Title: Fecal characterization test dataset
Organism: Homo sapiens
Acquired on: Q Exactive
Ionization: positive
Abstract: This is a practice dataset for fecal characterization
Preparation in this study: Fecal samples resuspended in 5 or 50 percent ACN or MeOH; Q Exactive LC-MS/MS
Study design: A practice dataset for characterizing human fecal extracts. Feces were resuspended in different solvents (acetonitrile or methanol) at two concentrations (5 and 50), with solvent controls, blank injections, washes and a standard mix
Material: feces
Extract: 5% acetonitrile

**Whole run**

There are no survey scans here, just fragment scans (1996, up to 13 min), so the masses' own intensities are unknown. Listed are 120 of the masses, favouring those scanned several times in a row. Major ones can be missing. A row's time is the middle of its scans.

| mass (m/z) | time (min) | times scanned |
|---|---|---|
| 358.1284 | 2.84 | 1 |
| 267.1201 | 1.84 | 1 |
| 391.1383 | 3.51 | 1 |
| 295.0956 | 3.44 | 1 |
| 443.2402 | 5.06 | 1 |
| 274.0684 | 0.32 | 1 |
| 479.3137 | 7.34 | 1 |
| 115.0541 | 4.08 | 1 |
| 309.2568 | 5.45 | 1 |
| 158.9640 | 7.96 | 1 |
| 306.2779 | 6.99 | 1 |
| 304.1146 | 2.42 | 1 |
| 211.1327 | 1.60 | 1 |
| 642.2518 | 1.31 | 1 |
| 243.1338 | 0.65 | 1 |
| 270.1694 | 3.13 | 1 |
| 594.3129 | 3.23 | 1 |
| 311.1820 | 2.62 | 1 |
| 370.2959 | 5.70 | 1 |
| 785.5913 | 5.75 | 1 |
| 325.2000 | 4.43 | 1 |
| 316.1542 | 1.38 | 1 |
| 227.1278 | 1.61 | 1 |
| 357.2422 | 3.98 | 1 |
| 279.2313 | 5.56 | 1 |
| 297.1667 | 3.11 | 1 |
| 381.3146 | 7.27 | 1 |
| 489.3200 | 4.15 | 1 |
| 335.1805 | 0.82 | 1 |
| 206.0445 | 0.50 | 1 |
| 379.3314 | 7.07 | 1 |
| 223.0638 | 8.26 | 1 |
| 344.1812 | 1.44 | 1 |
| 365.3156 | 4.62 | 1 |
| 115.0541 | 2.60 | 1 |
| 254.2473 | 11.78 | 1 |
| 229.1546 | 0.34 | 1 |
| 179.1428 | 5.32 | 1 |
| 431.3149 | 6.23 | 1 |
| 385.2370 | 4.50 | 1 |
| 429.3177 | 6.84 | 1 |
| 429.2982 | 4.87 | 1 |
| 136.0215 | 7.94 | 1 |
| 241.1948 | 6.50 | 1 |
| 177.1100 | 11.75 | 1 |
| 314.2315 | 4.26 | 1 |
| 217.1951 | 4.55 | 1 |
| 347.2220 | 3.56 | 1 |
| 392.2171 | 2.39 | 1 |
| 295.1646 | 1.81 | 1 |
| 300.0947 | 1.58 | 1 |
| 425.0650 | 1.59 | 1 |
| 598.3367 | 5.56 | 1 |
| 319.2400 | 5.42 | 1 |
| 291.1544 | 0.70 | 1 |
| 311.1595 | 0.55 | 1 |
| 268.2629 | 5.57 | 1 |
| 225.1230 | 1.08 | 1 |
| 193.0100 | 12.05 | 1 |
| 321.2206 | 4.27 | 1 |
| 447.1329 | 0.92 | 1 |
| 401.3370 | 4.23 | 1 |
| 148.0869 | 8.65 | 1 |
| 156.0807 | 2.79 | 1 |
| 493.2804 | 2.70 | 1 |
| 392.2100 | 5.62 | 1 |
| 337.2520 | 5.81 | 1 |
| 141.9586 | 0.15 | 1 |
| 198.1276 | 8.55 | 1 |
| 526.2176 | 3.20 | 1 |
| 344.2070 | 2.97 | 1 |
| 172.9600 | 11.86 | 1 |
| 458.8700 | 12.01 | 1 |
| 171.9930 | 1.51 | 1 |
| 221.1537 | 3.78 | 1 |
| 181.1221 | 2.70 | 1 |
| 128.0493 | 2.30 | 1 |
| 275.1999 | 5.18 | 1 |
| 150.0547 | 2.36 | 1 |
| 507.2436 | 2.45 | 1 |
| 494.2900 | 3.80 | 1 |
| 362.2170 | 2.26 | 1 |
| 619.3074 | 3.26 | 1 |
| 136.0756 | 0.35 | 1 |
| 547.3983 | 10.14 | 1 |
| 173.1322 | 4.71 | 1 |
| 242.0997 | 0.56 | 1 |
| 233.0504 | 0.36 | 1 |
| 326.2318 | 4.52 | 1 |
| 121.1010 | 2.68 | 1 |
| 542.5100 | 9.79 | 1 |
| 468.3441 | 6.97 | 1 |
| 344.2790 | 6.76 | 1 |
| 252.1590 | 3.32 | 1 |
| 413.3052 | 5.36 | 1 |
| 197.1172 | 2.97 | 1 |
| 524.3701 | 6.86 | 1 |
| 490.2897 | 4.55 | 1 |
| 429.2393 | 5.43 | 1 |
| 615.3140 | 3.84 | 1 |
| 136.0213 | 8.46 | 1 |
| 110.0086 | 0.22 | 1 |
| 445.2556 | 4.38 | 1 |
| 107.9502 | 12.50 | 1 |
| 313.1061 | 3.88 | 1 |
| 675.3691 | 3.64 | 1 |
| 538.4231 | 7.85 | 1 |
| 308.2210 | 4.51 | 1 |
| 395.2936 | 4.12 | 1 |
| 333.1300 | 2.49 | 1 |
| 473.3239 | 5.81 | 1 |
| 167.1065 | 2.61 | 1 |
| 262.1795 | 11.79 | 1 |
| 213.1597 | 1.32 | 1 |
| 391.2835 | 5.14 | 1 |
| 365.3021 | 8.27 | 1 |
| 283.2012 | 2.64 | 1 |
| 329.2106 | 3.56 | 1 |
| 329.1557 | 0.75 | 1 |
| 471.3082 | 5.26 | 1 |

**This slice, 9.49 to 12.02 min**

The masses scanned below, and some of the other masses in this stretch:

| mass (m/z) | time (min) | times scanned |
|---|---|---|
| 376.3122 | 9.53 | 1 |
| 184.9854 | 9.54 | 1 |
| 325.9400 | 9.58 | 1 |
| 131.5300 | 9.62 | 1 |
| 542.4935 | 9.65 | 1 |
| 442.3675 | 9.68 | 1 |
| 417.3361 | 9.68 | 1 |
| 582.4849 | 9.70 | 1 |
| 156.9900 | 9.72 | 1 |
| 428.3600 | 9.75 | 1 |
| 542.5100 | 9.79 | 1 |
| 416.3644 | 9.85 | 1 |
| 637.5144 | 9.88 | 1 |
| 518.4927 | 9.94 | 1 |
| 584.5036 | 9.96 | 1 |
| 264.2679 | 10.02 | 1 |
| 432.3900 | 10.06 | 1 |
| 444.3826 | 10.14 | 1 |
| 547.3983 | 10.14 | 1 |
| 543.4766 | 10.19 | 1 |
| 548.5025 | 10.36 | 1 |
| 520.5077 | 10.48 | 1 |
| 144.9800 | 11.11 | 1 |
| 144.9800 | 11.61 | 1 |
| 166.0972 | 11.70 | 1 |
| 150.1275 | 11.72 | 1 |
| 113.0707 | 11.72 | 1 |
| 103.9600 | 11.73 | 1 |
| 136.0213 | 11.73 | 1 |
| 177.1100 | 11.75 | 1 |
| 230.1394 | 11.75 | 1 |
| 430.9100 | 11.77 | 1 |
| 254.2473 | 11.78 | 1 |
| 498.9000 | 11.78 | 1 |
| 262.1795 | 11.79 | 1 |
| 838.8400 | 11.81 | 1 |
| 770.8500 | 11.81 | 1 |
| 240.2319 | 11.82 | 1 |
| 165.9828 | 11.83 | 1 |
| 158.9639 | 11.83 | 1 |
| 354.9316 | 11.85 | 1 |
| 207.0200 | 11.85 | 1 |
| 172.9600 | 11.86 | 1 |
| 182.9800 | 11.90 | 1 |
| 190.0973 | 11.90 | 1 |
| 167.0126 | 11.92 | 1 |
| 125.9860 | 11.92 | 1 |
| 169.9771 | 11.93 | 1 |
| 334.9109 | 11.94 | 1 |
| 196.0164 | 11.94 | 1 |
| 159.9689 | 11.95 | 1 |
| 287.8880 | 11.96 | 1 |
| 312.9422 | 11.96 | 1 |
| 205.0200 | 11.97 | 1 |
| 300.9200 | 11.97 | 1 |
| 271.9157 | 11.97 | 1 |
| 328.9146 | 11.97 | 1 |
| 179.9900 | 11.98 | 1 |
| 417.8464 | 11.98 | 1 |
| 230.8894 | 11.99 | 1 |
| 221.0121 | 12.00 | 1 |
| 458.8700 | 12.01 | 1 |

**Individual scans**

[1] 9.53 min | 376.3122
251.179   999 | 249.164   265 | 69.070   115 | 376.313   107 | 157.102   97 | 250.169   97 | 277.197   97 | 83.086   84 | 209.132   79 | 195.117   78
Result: Low-mass fragments fit 157.102 C12H13+, 83.086 C6H11+, 69.070 C5H9+.

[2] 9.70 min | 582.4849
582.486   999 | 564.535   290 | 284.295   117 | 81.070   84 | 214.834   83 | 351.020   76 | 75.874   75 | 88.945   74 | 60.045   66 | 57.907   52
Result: Ion formula C36H65NNaO3+; adduct and structure open. Another ion of the same compound would help confirm this.

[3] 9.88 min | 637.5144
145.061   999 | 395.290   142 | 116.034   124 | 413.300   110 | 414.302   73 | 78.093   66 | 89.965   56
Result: Best ion formula, uncertain: C37H69N2O6+. Another ion of the same compound would help confirm this. Estimated probability 0.74.
Fragment ions:
  116.034: C4H6NO3+
  145.061: C5H9N2O3+
  395.290: C22H39N2O4+
  413.300: C22H41N2O5+

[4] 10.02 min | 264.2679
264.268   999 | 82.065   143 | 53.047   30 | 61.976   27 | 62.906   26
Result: Likely formula C18H33N ([M+H]+, ion C18H34N+). Estimated probability 0.73.
Fragment ions:
  82.065: C5H8N+
  264.268: C18H34N+ (precursor)

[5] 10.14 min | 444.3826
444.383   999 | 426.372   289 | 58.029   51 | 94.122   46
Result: Best ion formula, uncertain: C29H50NO2+. Estimated probability 0.84.
Fragment ions:
  58.029: C2H4NO+
  426.372: C29H48NO+
  444.383: C29H50NO2+ (precursor)

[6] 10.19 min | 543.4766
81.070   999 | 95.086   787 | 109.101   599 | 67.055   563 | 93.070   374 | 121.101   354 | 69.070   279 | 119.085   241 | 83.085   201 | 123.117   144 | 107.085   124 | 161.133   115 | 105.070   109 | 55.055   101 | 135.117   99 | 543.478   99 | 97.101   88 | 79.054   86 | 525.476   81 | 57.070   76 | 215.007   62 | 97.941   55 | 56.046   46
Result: Ion formula C36H63O3+; adduct and structure open. Estimated probability 0.97.
Chance of each structure:
  0.06 CCCCCC=CCC=CCCCCCCCC(=O)OC(=O)CCCCCCCC=CCC=CCCCCC as [M+H]+
  0.04 CCCCCCC1C=CC(CCCCCCCC(=O)O)C(C=CCCCCCCCC(=O)O)C1CCCCCC as [M+H-H2O]+
  0.90 other
Fragment ions:
  55.055: C4H7+
  57.070: C4H9+
  67.055: C5H7+
  69.070: C5H9+
  79.054: C6H7+
  81.070: C6H9+
  83.085: C6H11+
  93.070: C7H9+
  95.086: C7H11+
  97.101: C7H13+
  105.070: C8H9+
  107.085: C8H11+
  109.101: C8H13+
  119.085: C9H11+
  121.101: C9H13+
  123.117: C9H15+
  135.117: C10H15+
  161.133: C12H17+
  543.478: C36H63O3+ (precursor)

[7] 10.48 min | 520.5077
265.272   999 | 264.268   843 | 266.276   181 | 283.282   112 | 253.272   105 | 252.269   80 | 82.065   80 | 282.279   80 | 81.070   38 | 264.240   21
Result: [M+H-H2O]+ of Cer 18:1;O2/16:0, C34H67NO3 (rule-based lipid annotation).
Fragment ions:
  82.065: C5H8N+
  252.269: C17H34N+
  264.268: C18H34N+
  282.279: C18H36NO+

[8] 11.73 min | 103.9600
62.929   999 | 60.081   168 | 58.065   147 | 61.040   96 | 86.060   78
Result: Unassigned.

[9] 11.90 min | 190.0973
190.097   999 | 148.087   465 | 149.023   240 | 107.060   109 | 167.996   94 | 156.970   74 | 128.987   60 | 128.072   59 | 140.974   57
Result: Ion formula C10H12N3O+; adduct and structure open. A better scan would help confirm this.

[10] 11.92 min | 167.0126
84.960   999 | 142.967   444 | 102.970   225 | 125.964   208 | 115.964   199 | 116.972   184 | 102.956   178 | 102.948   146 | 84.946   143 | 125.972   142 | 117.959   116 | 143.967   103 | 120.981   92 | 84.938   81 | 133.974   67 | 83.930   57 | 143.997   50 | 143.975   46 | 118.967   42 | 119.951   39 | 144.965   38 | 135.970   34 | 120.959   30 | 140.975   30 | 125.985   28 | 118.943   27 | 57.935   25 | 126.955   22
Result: Likely inorganic or metal-containing ion. Estimated probability 0.80.

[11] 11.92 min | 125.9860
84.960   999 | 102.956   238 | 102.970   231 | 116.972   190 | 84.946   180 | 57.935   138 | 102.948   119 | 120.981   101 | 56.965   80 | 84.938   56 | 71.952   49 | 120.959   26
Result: Likely inorganic or metal-containing ion. Estimated probability 0.80.

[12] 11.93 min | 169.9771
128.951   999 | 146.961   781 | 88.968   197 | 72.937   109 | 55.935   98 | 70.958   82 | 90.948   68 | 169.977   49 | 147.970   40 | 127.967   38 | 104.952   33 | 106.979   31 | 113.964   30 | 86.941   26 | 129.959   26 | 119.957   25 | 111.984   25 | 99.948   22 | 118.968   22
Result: Likely inorganic or metal-containing ion. Estimated probability 0.80.

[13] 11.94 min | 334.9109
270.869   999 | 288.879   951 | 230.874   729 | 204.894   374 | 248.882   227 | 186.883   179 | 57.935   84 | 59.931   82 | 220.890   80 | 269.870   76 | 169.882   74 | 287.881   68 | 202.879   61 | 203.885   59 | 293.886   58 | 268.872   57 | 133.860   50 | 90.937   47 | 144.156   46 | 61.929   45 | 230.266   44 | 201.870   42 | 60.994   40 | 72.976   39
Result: Likely inorganic or metal-containing ion. Estimated probability 0.80.

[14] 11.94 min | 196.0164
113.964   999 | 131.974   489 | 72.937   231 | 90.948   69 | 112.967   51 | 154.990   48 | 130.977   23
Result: Likely inorganic or metal-containing ion. Estimated probability 0.80.

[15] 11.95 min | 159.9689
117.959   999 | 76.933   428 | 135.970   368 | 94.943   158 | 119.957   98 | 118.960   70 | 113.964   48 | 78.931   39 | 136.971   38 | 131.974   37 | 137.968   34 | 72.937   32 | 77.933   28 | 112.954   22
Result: Likely inorganic or metal-containing ion. Estimated probability 0.80.

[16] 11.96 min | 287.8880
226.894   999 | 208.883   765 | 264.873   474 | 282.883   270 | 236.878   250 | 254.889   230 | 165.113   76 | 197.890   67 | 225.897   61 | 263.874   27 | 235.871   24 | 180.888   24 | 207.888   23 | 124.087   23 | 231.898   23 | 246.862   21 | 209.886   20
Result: Likely inorganic or metal-containing ion. Estimated probability 0.80.

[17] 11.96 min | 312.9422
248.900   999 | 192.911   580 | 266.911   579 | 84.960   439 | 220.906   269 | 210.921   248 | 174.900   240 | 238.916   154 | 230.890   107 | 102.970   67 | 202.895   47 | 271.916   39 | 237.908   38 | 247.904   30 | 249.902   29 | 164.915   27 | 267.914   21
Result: Likely inorganic or metal-containing ion. Estimated probability 0.80.

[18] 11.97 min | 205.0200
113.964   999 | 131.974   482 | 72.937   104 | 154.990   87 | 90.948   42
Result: Likely inorganic or metal-containing ion. Estimated probability 0.80.

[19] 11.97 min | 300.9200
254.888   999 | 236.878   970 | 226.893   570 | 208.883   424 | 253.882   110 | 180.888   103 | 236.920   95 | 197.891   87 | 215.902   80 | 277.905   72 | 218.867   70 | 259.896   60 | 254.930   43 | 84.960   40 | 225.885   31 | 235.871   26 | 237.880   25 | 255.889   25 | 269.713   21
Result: Likely inorganic or metal-containing ion. Estimated probability 0.80.

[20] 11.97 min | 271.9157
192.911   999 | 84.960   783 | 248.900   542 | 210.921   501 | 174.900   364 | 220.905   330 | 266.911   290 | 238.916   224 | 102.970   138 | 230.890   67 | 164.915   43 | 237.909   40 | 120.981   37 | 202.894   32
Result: Likely inorganic or metal-containing ion. Estimated probability 0.80.

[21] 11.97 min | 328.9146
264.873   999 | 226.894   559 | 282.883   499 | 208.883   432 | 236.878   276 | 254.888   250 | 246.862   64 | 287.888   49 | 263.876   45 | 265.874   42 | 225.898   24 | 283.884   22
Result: Likely inorganic or metal-containing ion. Estimated probability 0.80.

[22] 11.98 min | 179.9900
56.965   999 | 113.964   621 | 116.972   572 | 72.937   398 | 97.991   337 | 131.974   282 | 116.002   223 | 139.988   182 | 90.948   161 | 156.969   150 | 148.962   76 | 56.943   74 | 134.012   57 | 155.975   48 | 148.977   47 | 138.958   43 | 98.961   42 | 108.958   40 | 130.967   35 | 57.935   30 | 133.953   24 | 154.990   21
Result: Likely inorganic or metal-containing ion. Estimated probability 0.80.

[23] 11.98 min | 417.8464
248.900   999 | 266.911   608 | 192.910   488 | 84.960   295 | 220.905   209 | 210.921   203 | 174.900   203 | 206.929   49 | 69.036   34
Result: Likely inorganic or metal-containing ion. Estimated probability 0.80.

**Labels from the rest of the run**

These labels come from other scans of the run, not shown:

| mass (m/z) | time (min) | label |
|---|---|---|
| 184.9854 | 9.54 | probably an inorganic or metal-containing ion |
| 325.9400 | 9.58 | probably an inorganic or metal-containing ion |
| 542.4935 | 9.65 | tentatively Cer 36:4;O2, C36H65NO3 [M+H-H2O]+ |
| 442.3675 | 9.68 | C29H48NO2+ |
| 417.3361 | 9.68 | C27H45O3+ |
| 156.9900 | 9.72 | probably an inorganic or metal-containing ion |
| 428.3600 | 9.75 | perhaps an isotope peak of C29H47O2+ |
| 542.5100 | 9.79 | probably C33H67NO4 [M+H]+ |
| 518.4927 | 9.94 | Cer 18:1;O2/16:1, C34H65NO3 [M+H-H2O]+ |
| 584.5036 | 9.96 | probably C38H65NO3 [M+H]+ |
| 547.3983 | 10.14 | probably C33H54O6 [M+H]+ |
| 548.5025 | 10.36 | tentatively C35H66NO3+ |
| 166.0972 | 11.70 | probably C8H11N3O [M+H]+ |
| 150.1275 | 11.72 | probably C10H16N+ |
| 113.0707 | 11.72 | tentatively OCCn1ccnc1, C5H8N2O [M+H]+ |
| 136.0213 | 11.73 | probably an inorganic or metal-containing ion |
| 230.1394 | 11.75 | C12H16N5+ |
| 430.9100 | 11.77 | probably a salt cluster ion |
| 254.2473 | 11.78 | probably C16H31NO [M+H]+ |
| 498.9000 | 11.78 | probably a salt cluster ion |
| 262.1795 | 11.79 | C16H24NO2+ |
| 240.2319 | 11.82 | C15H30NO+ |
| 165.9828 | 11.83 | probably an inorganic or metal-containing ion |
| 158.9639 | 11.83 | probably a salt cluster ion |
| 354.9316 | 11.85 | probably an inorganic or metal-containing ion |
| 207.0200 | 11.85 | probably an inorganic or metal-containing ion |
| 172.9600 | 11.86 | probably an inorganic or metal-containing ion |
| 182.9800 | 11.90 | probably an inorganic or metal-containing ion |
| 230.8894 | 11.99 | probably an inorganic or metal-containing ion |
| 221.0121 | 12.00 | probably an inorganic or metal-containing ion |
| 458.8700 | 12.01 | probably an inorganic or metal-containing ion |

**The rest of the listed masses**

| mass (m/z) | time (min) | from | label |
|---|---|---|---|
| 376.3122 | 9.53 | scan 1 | unlabelled |
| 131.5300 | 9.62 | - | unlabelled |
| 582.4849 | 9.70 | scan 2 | probably C36H65NNaO3+ |
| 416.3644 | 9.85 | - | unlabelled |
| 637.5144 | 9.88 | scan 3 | tentatively C37H69N2O6+ |
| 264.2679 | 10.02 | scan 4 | probably C18H33N [M+H]+ |
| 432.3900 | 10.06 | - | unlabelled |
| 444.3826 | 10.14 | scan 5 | tentatively C29H50NO2+ |
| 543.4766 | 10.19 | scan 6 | C36H63O3+ |
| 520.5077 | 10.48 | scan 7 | Cer 18:1;O2/16:0, C34H67NO3 [M+H-H2O]+ |
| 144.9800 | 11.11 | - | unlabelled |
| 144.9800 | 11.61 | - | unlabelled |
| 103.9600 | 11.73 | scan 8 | unlabelled |
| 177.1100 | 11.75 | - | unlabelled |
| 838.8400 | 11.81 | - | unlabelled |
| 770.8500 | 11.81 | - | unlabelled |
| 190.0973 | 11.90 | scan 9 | probably C10H12N3O+ |
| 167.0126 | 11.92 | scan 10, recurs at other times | probably an inorganic or metal-containing ion (perhaps background, or a peak's tail) |
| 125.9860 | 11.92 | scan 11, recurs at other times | probably an inorganic or metal-containing ion (perhaps background, or a peak's tail) |
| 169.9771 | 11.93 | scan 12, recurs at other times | probably an inorganic or metal-containing ion (perhaps background, or a peak's tail) |
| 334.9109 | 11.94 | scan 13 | probably an inorganic or metal-containing ion |
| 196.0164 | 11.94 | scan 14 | probably an inorganic or metal-containing ion |
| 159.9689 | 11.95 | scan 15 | probably an inorganic or metal-containing ion |
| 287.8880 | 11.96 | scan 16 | probably an inorganic or metal-containing ion |
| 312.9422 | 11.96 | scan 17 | probably an inorganic or metal-containing ion |
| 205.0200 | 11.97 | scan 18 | probably an inorganic or metal-containing ion |
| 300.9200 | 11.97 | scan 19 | probably an inorganic or metal-containing ion |
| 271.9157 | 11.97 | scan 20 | probably an inorganic or metal-containing ion |
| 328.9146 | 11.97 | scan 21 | probably an inorganic or metal-containing ion |
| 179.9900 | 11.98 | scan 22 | probably an inorganic or metal-containing ion |
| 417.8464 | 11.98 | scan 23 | probably an inorganic or metal-containing ion |